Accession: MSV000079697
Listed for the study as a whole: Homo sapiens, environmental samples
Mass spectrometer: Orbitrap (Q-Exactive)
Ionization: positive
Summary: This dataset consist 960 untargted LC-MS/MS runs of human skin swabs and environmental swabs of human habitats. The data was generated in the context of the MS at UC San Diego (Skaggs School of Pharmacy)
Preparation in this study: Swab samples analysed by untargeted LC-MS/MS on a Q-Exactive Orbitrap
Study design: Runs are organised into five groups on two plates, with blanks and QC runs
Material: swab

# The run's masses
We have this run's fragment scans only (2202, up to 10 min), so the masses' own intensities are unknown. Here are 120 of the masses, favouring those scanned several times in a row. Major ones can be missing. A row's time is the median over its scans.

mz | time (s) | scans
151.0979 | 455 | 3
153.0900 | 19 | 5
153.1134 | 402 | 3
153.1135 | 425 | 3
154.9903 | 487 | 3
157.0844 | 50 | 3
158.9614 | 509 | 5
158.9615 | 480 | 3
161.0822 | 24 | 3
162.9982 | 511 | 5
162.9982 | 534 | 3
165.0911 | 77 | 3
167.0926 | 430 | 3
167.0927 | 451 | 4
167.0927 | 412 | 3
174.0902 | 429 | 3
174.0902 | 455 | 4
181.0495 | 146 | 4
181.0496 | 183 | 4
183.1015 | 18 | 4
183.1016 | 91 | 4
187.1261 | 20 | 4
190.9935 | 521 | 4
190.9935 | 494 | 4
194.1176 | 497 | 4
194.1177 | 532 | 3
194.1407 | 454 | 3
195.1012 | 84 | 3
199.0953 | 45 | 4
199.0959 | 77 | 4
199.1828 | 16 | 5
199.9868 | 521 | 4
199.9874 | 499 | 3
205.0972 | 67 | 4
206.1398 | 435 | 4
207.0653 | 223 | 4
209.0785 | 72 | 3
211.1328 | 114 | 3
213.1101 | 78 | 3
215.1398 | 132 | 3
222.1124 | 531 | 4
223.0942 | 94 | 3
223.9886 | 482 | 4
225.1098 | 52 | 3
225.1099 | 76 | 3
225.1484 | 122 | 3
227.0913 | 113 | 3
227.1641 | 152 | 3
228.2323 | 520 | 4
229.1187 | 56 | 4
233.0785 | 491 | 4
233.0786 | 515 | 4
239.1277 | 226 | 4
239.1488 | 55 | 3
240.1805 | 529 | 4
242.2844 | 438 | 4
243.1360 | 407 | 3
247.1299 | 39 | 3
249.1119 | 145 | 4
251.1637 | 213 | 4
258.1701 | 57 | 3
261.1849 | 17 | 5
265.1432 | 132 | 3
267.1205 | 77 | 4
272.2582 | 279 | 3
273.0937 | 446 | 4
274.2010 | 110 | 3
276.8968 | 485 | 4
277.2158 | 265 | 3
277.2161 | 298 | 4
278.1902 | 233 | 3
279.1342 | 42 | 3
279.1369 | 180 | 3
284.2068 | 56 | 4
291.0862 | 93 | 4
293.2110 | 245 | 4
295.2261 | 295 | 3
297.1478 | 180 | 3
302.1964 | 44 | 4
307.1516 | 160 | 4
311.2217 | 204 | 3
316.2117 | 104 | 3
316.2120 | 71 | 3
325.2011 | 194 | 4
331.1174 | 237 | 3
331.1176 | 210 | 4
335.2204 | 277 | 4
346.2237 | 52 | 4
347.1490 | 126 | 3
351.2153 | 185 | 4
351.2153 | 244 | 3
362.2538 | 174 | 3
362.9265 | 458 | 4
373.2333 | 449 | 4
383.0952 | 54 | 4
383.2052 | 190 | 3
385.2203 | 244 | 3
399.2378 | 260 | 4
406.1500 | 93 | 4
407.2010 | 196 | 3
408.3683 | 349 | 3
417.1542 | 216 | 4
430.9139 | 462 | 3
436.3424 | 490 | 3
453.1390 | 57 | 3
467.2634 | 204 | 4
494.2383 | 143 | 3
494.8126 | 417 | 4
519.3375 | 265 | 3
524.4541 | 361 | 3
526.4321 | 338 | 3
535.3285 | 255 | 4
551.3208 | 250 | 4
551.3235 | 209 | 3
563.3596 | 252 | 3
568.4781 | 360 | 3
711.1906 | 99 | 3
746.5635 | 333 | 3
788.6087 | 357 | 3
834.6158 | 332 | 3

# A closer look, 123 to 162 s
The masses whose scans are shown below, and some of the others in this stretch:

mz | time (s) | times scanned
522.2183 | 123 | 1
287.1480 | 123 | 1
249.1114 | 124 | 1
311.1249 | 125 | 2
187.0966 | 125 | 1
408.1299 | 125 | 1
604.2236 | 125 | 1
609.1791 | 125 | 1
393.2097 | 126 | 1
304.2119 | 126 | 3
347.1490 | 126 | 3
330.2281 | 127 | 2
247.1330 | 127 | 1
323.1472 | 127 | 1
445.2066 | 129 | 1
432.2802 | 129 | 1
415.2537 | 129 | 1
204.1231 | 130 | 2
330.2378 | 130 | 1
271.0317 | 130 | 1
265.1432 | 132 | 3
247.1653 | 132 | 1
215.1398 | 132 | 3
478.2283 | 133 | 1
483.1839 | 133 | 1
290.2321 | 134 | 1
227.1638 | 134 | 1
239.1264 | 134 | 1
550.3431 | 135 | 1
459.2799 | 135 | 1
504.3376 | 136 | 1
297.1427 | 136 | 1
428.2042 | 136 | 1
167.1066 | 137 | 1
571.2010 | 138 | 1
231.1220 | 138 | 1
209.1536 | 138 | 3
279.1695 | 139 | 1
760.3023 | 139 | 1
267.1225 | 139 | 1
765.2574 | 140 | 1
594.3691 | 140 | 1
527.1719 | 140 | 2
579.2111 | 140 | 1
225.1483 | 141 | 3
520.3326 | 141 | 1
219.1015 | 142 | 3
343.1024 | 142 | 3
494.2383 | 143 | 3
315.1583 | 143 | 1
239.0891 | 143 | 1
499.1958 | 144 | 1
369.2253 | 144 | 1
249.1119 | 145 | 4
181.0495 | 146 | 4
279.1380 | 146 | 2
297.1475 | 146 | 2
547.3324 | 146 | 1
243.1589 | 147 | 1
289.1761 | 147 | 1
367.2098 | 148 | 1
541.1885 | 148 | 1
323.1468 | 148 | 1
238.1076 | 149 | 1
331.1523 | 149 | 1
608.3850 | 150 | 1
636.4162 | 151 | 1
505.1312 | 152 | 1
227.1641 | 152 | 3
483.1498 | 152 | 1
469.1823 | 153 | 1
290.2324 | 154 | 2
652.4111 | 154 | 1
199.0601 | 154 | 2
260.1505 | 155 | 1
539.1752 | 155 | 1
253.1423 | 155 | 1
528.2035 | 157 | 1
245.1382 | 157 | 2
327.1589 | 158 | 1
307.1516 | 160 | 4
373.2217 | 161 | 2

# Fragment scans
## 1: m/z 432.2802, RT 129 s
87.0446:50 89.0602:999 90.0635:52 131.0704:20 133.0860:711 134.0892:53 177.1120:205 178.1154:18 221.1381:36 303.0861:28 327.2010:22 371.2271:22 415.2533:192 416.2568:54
[M+NH4]+ of C18H38O10, probably Nonaethylene glycol, OCCOCCOCCOCCOCCOCCOCCOCCOCCO.
Chance of each structure for C18H38O10 [M+NH4]+: Nonaethylene glycol, OCCOCCOCCOCCOCCOCCOCCOCCOCCO (88%); none of these (12%)
Peaks: 87.0446 C4H7O2+; 89.0602 C4H9O2+ from *CCOCCO; 133.0860 C6H13O3+ from *CCOCCOCCO; 177.1120 C8H17O4+ from *CCOCCOCCOCCO; 415.2533 C18H39O10+ (loss of NH3)

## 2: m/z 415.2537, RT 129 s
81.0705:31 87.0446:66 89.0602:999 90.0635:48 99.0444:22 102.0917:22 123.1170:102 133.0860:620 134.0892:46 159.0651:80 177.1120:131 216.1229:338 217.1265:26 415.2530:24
Appears at about the same time as scan 1, and the two masses fit one molecule, C18H38O10, as [M+NH4]+ there and [M+H]+ here. That would make the ion C18H39O10+.
Peaks: 87.0446 C4H7O2+; 89.0602 C4H9O2+; 123.1170 C9H15+; 133.0860 C6H13O3+; 159.0651 C7H11O4+; 177.1120 C8H17O4+; 415.2530 C18H39O10+ precursor

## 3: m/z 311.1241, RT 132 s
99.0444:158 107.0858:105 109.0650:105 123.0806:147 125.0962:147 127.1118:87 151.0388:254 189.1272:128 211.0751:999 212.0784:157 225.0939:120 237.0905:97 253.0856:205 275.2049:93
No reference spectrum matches. Formula: undetermined. Low-mass fragments fit 127.1118 C8H15O+, 109.0650 C7H9O+, 107.0858 C8H11+, 99.0444 C5H7O2+.

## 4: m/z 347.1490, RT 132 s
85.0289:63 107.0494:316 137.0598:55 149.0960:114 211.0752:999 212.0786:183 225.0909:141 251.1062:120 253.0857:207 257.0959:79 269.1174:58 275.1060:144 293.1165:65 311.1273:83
Tentatively Oc1ccc2cc1-c1cc(ccc1O)CC(O)C(O)CC(O)C(O)C2 or a related isomer (C19H22O6, [M+H]+).
Chance of each structure for C19H22O6 [M+H]+: Oc1ccc2cc1-c1cc(ccc1O)CC(O)C(O)CC(O)C(O)C2 (35%); Oc1ccc2cc1-c1cc(ccc1O)CC(O)C(O)C(O)CC(O)C2 (10%); none of these (55%)
Peaks: 85.0289 C4H5O2+; 107.0494 C7H7O+; 137.0598 C8H9O2+; 149.0960 C10H13O+; 211.0752 C14H11O2+; 225.0909 C15H13O2+; 251.1062 C17H15O2+; 253.0857 C16H13O3+; 257.0959 C19H13O+; 269.1174 C17H17O3+ (loss of C2H6O3); 275.1060 C19H15O2+; 293.1165 C19H17O3+ (loss of 3 H2O); 311.1273 C19H19O4+ (loss of 2 H2O)

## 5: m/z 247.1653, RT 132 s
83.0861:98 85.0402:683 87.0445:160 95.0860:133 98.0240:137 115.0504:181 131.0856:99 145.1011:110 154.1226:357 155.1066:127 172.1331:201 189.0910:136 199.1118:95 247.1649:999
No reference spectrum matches. Tentative formulas, best first: C11H23N2O4+, score 0.49. Neutral losses: C2H5NO2 to 172.1331. Low-mass fragments fit 172.1331 C9H18NO2+, 155.1066 C9H15O2+, 154.1226 C9H16NO+, 115.0504 C4H7N2O2+, 95.0860 C7H11+, 87.0445 C4H7O2+, 85.0402 C3H5N2O+, 83.0861 C6H11+.

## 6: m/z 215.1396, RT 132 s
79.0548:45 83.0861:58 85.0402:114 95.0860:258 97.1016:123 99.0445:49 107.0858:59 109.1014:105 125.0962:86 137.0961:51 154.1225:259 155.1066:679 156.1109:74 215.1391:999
Best ion formula, uncertain: C10H19N2O3+.
Peaks: 79.0548 C6H7+; 83.0861 C6H11+; 85.0402 C3H5N2O+; 95.0860 C7H11+; 97.1016 C7H13+; 99.0445 C5H7O2+; 107.0858 C8H11+; 109.1014 C8H13+; 137.0961 C9H13O+ (loss of CH6N2O2); 154.1225 C9H16NO+ (loss of CH3NO2); 155.1066 C9H15O2+ (loss of CH4N2O); 215.1391 C10H19N2O3+ precursor

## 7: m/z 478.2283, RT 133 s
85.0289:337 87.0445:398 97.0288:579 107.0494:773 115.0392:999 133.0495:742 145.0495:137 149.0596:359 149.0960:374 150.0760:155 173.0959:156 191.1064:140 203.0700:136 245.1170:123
C21H32O11, [M+NH4]+, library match (level 2). SMILES CC(CCc1ccc(O)cc1)OC1OC(COC2OCC(O)(CO)C2O)C(O)C(O)C1O Stereochemistry is not determined.
Peaks: 85.0289 C4H5O2+; 87.0445 C4H7O2+; 97.0288 C5H5O2+; 107.0494 C7H7O+; 115.0392 C5H7O3+; 133.0495 C5H9O4+; 145.0495 C6H9O4+; 149.0596 C9H9O2+; 149.0960 C10H13O+; 150.0760 C5H12NO4+; 173.0959 C12H13O+; 191.1064 C12H15O2+; 203.0700 C12H11O3+; 245.1170 C15H17O3+

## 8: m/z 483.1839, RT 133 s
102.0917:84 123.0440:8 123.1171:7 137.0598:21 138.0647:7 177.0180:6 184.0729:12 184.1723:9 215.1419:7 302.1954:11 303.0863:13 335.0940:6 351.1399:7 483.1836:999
Comes out with scan 7, and the two masses fit one molecule, C21H32O11, as [M+NH4]+ there and [M+Na]+ here. The ion is then C21H32NaO11+.

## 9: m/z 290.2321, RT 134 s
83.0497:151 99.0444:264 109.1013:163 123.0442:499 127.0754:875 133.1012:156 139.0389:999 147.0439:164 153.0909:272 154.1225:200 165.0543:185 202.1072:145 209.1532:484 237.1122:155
Likely formula C15H31NO4 ([M+H]+, ion C15H32NO4+). A better scan would help confirm this.
Peaks: 83.0497 C5H7O+; 99.0444 C5H7O2+; 109.1013 C8H13+; 123.0442 C7H7O2+; 127.0754 C7H11O2+; 133.1012 C10H13+; 153.0909 C9H13O2+; 154.1225 C9H16NO+; 209.1532 C13H21O2+

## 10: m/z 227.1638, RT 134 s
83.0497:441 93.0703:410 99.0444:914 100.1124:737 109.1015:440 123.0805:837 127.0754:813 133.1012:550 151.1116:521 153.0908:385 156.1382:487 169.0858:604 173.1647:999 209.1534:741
Likely formula C13H22O3 ([M+H]+, ion C13H23O3+).
Peaks: 83.0497 C5H7O+; 93.0703 C7H9+; 99.0444 C5H7O2+; 109.1015 C8H13+; 127.0754 C7H11O2+; 133.1012 C10H13+; 151.1116 C10H15O+ (loss of C3H8O2); 153.0908 C9H13O2+ (loss of C4H10O); 169.0858 C9H13O3+ (loss of C4H10); 209.1534 C13H21O2+ (loss of H2O)

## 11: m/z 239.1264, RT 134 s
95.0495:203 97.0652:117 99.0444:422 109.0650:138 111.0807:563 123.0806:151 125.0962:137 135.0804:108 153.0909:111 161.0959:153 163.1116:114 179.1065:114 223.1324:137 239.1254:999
Best ion formula, uncertain: C11H20NaO4+. This spectrum alone may not be enough to confirm it.
Peaks: 95.0495 C6H7O+; 97.0652 C6H9O+; 99.0444 C5H7O2+; 109.0650 C7H9O+; 111.0807 C7H11O+; 153.0909 C9H13O2+; 161.0959 C11H13O+; 163.1116 C11H15O+; 179.1065 C11H15O2+; 239.1254 C11H20NaO4+ precursor

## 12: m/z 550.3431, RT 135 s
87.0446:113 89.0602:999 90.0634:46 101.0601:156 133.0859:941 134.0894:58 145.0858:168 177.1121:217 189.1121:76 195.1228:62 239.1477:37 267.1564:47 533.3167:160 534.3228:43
Tentatively OCCOCCOCCOCC(COCCOCCO)(COCCOCCO)COCCOCCO or a related isomer (C23H48O13, [M+NH4]+).
Peaks: 87.0446 C4H7O2+; 89.0602 C4H9O2+; 101.0601 C5H9O2+; 133.0859 C6H13O3+; 145.0858 C7H13O3+; 177.1121 C8H17O4+; 189.1121 C9H17O4+; 195.1228 C8H19O5+; 533.3167 C23H49O13+ (loss of NH3)

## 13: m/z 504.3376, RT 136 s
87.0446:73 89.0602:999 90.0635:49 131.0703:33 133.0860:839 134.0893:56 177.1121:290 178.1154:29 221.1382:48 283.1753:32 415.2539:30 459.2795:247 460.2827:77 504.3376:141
[M+NH4]+ of C22H46O11; best candidate, uncertain: CCOCCOCCOCCOCCOCCOCCOCCOCCOCCOCCO. Class: Organooxygen compounds.
Chance of each structure for C22H46O11 [M+NH4]+: CCOCCOCCOCCOCCOCCOCCOCCOCCOCCOCCO (64%); OCCOCCOCCOCCOCCCCOCCOCCOCCOCCOCCO (3%); none of these (33%)
Peaks: 87.0446 C4H7O2+; 89.0602 C4H9O2+; 133.0860 C6H13O3+; 177.1121 C8H17O4+; 221.1382 C10H21O5+; 459.2795 C20H43O11+ (loss of C2H7N); 504.3376 C22H50NO11+ precursor

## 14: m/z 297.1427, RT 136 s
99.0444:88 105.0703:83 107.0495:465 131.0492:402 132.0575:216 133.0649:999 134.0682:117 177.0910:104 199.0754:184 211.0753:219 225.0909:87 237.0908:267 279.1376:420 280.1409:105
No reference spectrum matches. Formula: undetermined. Low-mass fragments fit 105.0703 C8H9+, 99.0444 C5H7O2+.

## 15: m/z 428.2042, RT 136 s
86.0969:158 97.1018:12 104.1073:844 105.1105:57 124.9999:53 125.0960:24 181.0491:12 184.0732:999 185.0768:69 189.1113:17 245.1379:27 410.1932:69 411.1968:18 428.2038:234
Likely the lipid LPC 9:1;O2 (C17H34NO9P, [M+H]+).
Peaks: 86.0969 C5H12N+; 104.1073 C5H14NO+; 124.9999 C2H6O4P+; 184.0732 C5H15NO4P+; 410.1932 C17H33NO8P+ (loss of H2O); 428.2038 C17H35NO9P+ precursor

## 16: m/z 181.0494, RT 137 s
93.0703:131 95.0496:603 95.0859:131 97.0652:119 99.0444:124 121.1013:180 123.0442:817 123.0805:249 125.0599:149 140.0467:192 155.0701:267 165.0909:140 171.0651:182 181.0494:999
[M+H-H2O]+ of C9H10O5; probably Syringic acid, COc1cc(C(=O)O)cc(OC)c1O or a near isomer.
Chance of each structure for C9H10O5 [M+H-H2O]+: Syringic acid, COc1cc(C(=O)O)cc(OC)c1O (41%); none of these (59%)
Peaks: 93.0703 C7H9+ (loss of C2O4); 95.0496 C6H7O+ (loss of C3H2O3); 97.0652 C6H9O+ (loss of C3O3); 99.0444 C5H7O2+ (loss of C4H2O2); 123.0442 C7H7O2+ (loss of C2H2O2); 125.0599 C7H9O2+ (loss of C2O2); 140.0467 C7H8O3+•; 181.0494 C9H9O4+ precursor

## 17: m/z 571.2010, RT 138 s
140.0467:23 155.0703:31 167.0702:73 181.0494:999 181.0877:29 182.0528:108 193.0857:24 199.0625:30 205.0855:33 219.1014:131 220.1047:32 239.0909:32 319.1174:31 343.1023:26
Likely formula C26H34O14 ([M+H]+, ion C26H35O14+).
Peaks: 167.0702 C9H11O3+; 181.0494 C9H9O4+; 219.1014 C13H15O3+

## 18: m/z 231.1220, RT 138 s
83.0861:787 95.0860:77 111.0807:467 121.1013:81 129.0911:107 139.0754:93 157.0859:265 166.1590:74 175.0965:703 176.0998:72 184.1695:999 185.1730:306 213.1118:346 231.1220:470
Likely formula C11H18O5 ([M+H]+, ion C11H19O5+).
Chance of each structure for C11H18O5 [M+H]+: 8-(oxiran-2-ylmethoxy)-8-oxooctanoic acid, O=C(O)CCCCCCC(=O)OCC1CO1 (23%); none of these (77%)
Peaks: 83.0861 C6H11+; 95.0860 C7H11+; 111.0807 C7H11O+; 121.1013 C9H13+; 129.0911 C7H13O2+; 139.0754 C8H11O2+ (loss of C3H8O3); 157.0859 C8H13O3+ (loss of C3H6O2); 175.0965 C8H15O4+ (loss of C3H4O); 213.1118 C11H17O4+ (loss of H2O); 231.1220 C11H19O5+ precursor

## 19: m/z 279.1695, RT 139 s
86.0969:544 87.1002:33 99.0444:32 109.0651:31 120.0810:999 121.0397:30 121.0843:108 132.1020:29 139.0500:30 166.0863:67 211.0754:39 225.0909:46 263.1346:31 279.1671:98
Tentatively H-Phe-Leu-OH, CC(C)CC(NC(=O)C(N)Cc1ccccc1)C(=O)O or a related isomer (C15H22N2O3, [M+H]+).
Peaks: 86.0969 C5H12N+; 120.0810 C8H10N+; 166.0863 C9H12NO2+

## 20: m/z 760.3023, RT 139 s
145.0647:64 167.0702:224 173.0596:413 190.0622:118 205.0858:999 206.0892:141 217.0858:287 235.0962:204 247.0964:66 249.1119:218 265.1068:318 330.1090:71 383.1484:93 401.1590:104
Level 2: Eleutheroside E | C34H46O18 | [M+NH4]+ | COc1cc(C2OCC3C(c4cc(OC)c(OC5OC(CO)C(O)C(O)C5O)c(OC)c4)OCC23)cc(OC)c1OC1OC(CO)C(O)C(O)C1O Stereochemistry is not determined.
Peaks: 145.0647 C10H9O+; 167.0702 C9H11O3+; 173.0596 C11H9O2+; 190.0622 C11H10O3+•; 205.0858 C12H13O3+; 217.0858 C13H13O3+; 235.0962 C13H15O4+; 247.0964 C14H15O4+; 265.1068 C14H17O5+; 383.1484 C22H23O6+; 401.1590 C22H25O7+

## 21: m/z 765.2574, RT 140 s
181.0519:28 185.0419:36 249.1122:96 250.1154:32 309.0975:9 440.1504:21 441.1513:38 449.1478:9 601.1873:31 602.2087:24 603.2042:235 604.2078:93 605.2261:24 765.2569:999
Appears at about the same time as scan 20, and together they fit one molecule, C34H46O18, as [M+NH4]+ there and [M+Na]+ here. [M+Na]+ of C34H46O18; probably Eleutheroside E, COc1cc(C2OCC3C(c4cc(OC)c(OC5OC(CO)C(O)C(O)C5O)c(OC)c4)OCC23)cc(OC)c1OC1OC(CO)C(O)C(O)C1O or a near isomer. Class: Lignan glycosides.
Peaks: 185.0419 C6H10NaO5+; 249.1122 C14H17O4+; 441.1513 C22H26NaO8+; 603.2042 C28H36NaO13+; 765.2569 C34H46NaO18+ precursor

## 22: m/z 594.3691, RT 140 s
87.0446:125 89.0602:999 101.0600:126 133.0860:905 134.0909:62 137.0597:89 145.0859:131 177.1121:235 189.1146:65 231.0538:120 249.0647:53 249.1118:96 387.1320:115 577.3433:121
Likely formula C25H52O14 ([M+NH4]+, ion C25H56NO14+). Class: Glycerolipids.
Chance of each structure for C25H52O14 [M+NH4]+: OCCOCCOCCOCCOCCOCCOCC(O)COCCOCCOCCOCCOCCO (in silico) (7%); OCCOCCOCCOCCOCCOCCOCCOCCOCCOCCOCCOCC(O)CO (in silico) (5%); COC(O)COCCOCCOCCOCCOCCOCCOCCOCCOCCOCCOCCO (4%); OCCOCCOCCOCCOCCOCCOCCOCC(O)COCCOCCOCCOCCO (in silico) (3%); none of these (81%)
Peaks: 87.0446 C4H7O2+; 89.0602 C4H9O2+; 101.0600 C5H9O2+; 133.0860 C6H13O3+; 137.0597 C8H9O2+; 145.0859 C7H13O3+; 177.1121 C8H17O4+; 249.1118 C14H17O4+; 577.3433 C25H53O14+ (loss of NH3)

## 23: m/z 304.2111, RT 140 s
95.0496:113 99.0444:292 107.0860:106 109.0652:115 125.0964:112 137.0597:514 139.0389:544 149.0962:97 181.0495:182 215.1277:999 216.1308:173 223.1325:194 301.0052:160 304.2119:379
Best ion formula, uncertain: C15H30NO5+. A better scan would help confirm this.
Peaks: 95.0496 C6H7O+; 99.0444 C5H7O2+; 107.0860 C8H11+; 109.0652 C7H9O+; 137.0597 C8H9O2+; 139.0389 C7H7O3+; 149.0962 C10H13O+; 215.1277 C11H19O4+ (loss of C4H11NO); 223.1325 C13H19O3+; 304.2119 C15H30NO5+ precursor

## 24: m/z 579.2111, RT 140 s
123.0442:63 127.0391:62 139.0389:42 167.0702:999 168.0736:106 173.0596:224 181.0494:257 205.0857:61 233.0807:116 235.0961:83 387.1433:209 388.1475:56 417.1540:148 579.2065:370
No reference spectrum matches. Formula: undetermined. Low-mass fragments fit 127.0391 C6H7O3+, 123.0442 C7H7O2+.

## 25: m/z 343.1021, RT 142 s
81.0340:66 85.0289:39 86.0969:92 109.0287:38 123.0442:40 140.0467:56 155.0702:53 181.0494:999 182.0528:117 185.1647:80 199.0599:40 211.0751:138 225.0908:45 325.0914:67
Tentatively COc1cc(C(=O)OCC2OC(O)C(O)C(O)C2O)cc(OC)c1O or a related isomer (C15H20O10, [M+H-H2O]+).
Chance of each structure for C15H20O10 [M+H-H2O]+: COc1cc(C(=O)OCC2OC(O)C(O)C(O)C2O)cc(OC)c1O (38%); Benzoic acid + 1O, 2MeO, O-Hex, COc1cc(C(=O)OC2OC(CO)C(O)C(O)C2O)cc(OC)c1O (6%); none of these (56%)
Peaks: 81.0340 C5H5O+; 155.0702 C8H11O3+; 181.0494 C9H9O4+; 211.0751 C14H11O2+; 325.0914 C15H17O8+ (loss of H2O)

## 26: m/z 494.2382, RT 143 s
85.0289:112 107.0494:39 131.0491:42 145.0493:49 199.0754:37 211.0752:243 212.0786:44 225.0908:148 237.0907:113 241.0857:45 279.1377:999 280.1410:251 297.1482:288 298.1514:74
Likely formula C25H32O9 ([M+NH4]+, ion C25H36NO9+).

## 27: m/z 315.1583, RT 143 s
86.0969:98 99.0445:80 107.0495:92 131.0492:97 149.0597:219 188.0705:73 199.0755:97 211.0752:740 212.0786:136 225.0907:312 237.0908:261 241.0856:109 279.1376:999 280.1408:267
Likely formula C19H22O4 ([M+H]+, ion C19H23O4+).
Chance of each structure for C19H22O4 [M+H]+: Oc1ccc2cc1Oc1ccc(cc1)CCC(O)CC(O)CC2 (12%); none of these (88%)
Peaks: 99.0445 C5H7O2+; 107.0495 C7H7O+; 131.0492 C9H7O+; 149.0597 C9H9O2+; 199.0755 C13H11O2+; 211.0752 C14H11O2+; 225.0907 C15H13O2+ (loss of C4H10O2); 237.0908 C16H13O2+; 241.0856 C15H13O3+ (loss of C4H10O); 279.1376 C19H19O2+ (loss of 2 H2O)

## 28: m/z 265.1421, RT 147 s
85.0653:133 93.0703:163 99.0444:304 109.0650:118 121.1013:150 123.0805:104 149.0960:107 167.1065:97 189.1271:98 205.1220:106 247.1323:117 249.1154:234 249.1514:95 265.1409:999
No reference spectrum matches. Formula: undetermined. Neutral losses: H2O to 247.1323, C2H4O2 to 205.1220. Low-mass fragments fit 149.0960 C10H13O+, 121.1013 C9H13+, 109.0650 C7H9O+, 99.0444 C5H7O2+, 93.0703 C7H9+, 85.0653 C5H9O+.

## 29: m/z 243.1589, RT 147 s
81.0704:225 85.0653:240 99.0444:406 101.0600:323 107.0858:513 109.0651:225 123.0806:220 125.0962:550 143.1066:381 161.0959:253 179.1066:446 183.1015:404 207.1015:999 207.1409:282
Likely formula C13H22O4 ([M+H]+, ion C13H23O4+).
Peaks: 81.0704 C6H9+; 85.0653 C5H9O+; 99.0444 C5H7O2+; 101.0600 C5H9O2+; 107.0858 C8H11+; 109.0651 C7H9O+; 143.1066 C8H15O2+; 161.0959 C11H13O+; 179.1066 C11H15O2+; 183.1015 C10H15O3+ (loss of C3H8O)

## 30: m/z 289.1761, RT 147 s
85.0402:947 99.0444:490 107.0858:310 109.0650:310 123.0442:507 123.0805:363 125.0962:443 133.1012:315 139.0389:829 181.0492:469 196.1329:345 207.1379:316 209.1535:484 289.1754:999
Likely formula C13H24N2O5 ([M+H]+, ion C13H25N2O5+). Class: Carboxylic acids and derivatives. A better scan would help confirm this.
Chance of each structure for C13H24N2O5 [M+H]+: 5-amino-2-(3-hydroxyoctanoylamino)-5-oxopentanoic acid, CCCCCC(O)CC(=O)NC(CCC(N)=O)C(=O)O (in silico) (11%); none of these (89%)
Peaks: 85.0402 C3H5N2O+; 99.0444 C5H7O2+; 107.0858 C8H11+; 109.0650 C7H9O+; 123.0442 C7H7O2+; 133.1012 C10H13+; 139.0389 C7H7O3+; 196.1329 C11H18NO2+ (loss of C2H7NO3); 289.1754 C13H25N2O5+ precursor

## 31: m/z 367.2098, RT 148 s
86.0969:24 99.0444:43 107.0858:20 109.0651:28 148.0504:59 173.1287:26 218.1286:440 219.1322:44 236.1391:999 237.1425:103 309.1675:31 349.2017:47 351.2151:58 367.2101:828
Likely formula C18H32O6 ([M+Na]+, ion C18H32NaO6+). A better scan would help confirm this.
Chance of each structure for C18H32O6 [M+Na]+: delta14-9-PhytoF, CCC(O)C=CC(O)C1CC(O)C(CCCCCCCC(=O)O)O1 (12%); delta10-13-PhytoF, CCC1OC(C(O)C=CC(O)CCCCCCCC(=O)O)CC1O (5%); delta14-10-PhytoF, CCC(O)C=CC1OC(C(O)CCCCCCCC(=O)O)CC1O (5%); FA 18:2+4O, CCC(O)C1CC(O)C(C=CC(O)CCCCCCCC(=O)O)O1 (5%); CCC(O)C1CC(O)C(CC=CCC(O)CCCCCC(=O)O)O1 (4%); none of these (69%)
Peaks: 99.0444 C5H7O2+; 367.2101 C18H32NaO6+ precursor

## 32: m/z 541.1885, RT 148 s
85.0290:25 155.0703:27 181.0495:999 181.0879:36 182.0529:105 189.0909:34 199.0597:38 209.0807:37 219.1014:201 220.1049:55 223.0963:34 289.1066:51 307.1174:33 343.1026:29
Likely formula C23H34O13 ([M+Na]+, ion C23H34NaO13+). A better scan would help confirm this.
Peaks: 181.0495 C9H9O4+; 219.1014 C13H15O3+; 289.1066 C16H17O5+

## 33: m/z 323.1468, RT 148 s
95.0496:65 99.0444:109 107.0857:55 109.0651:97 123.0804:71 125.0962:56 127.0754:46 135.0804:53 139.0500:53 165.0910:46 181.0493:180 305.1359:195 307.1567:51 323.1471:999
Likely formula C15H24O6 ([M+Na]+, ion C15H24NaO6+).
Peaks: 95.0496 C6H7O+; 99.0444 C5H7O2+; 107.0857 C8H11+; 109.0651 C7H9O+; 127.0754 C7H11O2+; 165.0910 C10H13O2+; 181.0493 C9H9O4+; 305.1359 C15H22NaO5+ (loss of H2O); 323.1471 C15H24NaO6+ precursor

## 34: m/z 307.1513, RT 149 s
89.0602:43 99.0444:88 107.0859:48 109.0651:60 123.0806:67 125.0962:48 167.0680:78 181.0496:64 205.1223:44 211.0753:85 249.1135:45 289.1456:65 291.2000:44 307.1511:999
Likely formula C15H24O5 ([M+Na]+, ion C15H24NaO5+).
Peaks: 89.0602 C4H9O2+; 99.0444 C5H7O2+; 107.0859 C8H11+; 109.0651 C7H9O+; 167.0680 C7H12NaO3+; 181.0496 C9H9O4+; 205.1223 C13H17O2+; 307.1511 C15H24NaO5+ precursor

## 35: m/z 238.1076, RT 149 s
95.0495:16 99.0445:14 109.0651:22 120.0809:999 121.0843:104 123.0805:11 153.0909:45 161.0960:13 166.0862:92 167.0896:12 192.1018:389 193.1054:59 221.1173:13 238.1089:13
[M+H]+ of C12H15NO4; best candidate, uncertain: N-lactoyl-phenylalanine, CC(O)C(=O)NC(Cc1ccccc1)C(=O)O. Class: Carboxylic acids and derivatives.
Chance of each structure for C12H15NO4 [M+H]+: N-lactoyl-phenylalanine, CC(O)C(=O)NC(Cc1ccccc1)C(=O)O (59%); 3-hydroxypropionyl phenylalanine, O=C(CCO)NC(Cc1ccccc1)C(=O)O (7%); none of these (34%)
Peaks: 120.0809 C8H10N+; 153.0909 C9H13O2+ (loss of C3H3NO2); 166.0862 C9H12NO2+ (loss of C3H4O2); 192.1018 C11H14NO2+ (loss of CH2O2); 238.1089 C12H16NO4+ precursor

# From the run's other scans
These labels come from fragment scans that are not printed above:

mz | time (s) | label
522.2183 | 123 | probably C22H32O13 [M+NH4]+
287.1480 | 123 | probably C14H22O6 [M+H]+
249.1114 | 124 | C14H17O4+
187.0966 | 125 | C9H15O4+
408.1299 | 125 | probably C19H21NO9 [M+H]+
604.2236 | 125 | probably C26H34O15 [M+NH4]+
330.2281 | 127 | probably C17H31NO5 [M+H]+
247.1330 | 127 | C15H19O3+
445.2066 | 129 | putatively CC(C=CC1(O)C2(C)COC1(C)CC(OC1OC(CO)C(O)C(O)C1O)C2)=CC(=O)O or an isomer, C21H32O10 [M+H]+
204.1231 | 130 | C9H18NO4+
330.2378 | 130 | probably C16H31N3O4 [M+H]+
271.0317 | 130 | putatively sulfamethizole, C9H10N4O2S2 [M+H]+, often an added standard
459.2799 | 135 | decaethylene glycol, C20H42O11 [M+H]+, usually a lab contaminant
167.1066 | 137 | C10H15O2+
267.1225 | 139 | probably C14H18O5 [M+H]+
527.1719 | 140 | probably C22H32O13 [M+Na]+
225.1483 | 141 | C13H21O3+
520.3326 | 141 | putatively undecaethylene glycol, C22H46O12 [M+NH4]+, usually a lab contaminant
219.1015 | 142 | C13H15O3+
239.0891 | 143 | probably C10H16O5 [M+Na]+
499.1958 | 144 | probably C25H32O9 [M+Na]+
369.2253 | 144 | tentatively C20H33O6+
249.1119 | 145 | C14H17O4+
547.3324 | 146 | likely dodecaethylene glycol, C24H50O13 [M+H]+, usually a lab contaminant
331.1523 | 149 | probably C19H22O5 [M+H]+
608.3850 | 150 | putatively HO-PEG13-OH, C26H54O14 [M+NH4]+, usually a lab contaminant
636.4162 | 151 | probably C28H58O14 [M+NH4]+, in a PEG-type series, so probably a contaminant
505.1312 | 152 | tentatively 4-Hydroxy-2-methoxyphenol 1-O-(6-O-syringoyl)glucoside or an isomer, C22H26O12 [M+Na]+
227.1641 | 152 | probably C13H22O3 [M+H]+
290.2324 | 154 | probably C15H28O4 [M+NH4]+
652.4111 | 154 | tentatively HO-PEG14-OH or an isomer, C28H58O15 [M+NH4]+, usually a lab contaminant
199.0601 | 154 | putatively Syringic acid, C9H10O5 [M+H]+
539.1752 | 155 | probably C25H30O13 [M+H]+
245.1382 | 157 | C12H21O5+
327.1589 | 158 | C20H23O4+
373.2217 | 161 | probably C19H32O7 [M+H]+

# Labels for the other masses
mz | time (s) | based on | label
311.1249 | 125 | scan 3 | unassigned
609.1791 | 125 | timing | probably [M+Na]+ of the molecule that gives 604.2236 (C26H34O15)
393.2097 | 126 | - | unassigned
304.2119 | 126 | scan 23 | tentatively C15H30NO5+
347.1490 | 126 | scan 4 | tentatively Oc1ccc2cc1-c1cc(ccc1O)CC(O)C(O)CC(O)C(O)C2 or an isomer, C19H22O6 [M+H]+
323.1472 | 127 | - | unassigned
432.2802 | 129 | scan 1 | likely Nonaethylene glycol, C18H38O10 [M+NH4]+, usually a lab contaminant
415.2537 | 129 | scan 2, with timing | probably [M+H]+ of the molecule that gives 432.2802 (likely Nonaethylene glycol), usually a lab contaminant
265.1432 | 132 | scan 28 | unassigned
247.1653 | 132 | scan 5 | unassigned
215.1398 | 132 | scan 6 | tentatively C10H19N2O3+
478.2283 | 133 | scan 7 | putatively CC(CCc1ccc(O)cc1)OC1OC(COC2OCC(O)(CO)C2O)C(O)C(O)C1O or an isomer, C21H32O11 [M+NH4]+
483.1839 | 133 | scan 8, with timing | probably [M+Na]+ of the molecule that gives 478.2283 (C21H32O11)
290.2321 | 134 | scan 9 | probably C15H31NO4 [M+H]+
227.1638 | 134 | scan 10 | probably C13H22O3 [M+H]+
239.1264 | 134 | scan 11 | tentatively C11H20NaO4+
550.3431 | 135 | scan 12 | tentatively OCCOCCOCCOCC(COCCOCCO)(COCCOCCO)COCCOCCO or an isomer, C23H48O13 [M+NH4]+, usually a lab contaminant
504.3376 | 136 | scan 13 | tentatively CCOCCOCCOCCOCCOCCOCCOCCOCCOCCOCCO, C22H46O11 [M+NH4]+, usually a lab contaminant
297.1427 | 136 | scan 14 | unassigned
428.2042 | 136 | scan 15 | likely LPC 9:1;O2, C17H34NO9P [M+H]+
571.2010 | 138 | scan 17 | probably C26H34O14 [M+H]+
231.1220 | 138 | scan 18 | probably C11H18O5 [M+H]+
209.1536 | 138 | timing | probably [M+H-H2O]+ of the molecule that gives 227.1638 (C13H22O3)
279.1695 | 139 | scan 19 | tentatively H-Phe-Leu-OH or an isomer, C15H22N2O3 [M+H]+
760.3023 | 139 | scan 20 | putatively Eleutheroside E or an isomer, C34H46O18 [M+NH4]+
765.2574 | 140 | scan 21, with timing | probably [M+Na]+ of the molecule that gives 760.3023 (putatively Eleutheroside E or an isomer)
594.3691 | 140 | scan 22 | probably C25H52O14 [M+NH4]+, in a PEG-type series, so probably a contaminant
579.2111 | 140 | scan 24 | unassigned
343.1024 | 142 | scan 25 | tentatively COc1cc(C(=O)OCC2OC(O)C(O)C(O)C2O)cc(OC)c1O or an isomer, C15H20O10 [M+H-H2O]+
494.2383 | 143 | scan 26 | probably C25H32O9 [M+NH4]+
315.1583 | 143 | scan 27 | probably C19H22O4 [M+H]+
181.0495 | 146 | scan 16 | likely Syringic acid or an isomer, C9H10O5 [M+H-H2O]+
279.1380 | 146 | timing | probably [M+H-2H2O]+ of the molecule that gives 315.1583 (C19H22O4)
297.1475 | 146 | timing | probably [M+H-H2O]+ of the molecule that gives 315.1583 (C19H22O4)
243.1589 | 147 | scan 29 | probably C13H22O4 [M+H]+
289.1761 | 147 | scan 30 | probably C13H24N2O5 [M+H]+
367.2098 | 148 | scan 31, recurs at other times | probably C18H32O6 [M+Na]+ (perhaps background, or a peak's tail)
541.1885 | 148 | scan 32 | probably C23H34O13 [M+Na]+
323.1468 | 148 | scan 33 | probably C15H24O6 [M+Na]+
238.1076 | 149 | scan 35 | tentatively N-lactoyl-phenylalanine, C12H15NO4 [M+H]+
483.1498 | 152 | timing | probably [M+H]+ of the molecule that gives 505.1312 (C22H26O12)
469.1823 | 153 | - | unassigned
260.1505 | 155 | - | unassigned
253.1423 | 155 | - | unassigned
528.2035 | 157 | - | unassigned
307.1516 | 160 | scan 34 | probably C15H24O5 [M+Na]+

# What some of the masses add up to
- At 125 s, 2 masses probably come from one molecule, C26H34O15: 604.2236 [M+NH4]+ and 609.1791 [M+Na]+.
- At 129 s, 2 masses probably come from one molecule, likely Nonaethylene glycol (C18H38O10), usually a lab contaminant: 432.2802 [M+NH4]+ and 415.2537 [M+H]+.
- At 133 s, 2 masses probably come from one molecule, putatively CC(CCc1ccc(O)cc1)OC1OC(COC2OCC(O)(CO)C2O)C(O)C(O)C1O or an isomer (C21H32O11): 478.2283 [M+NH4]+ and 483.1839 [M+Na]+.
- At 134 s, 2 masses probably come from one molecule, C13H22O3: 227.1638 [M+H]+ and 209.1536 [M+H-H2O]+.
- At 139 s, 2 masses probably come from one molecule, putatively Eleutheroside E or an isomer (C34H46O18): 760.3023 [M+NH4]+ and 765.2574 [M+Na]+.
- At 143 s, 3 masses probably come from one molecule, C19H22O4: 315.1583 [M+H]+, 297.1475 [M+H-H2O]+ and 279.1380 [M+H-2H2O]+.
- At 152 s, 2 masses probably come from one molecule, tentatively 4-Hydroxy-2-methoxyphenol 1-O-(6-O-syringoyl)glucoside or an isomer (C22H26O12): 505.1312 [M+Na]+ and 483.1498 [M+H]+.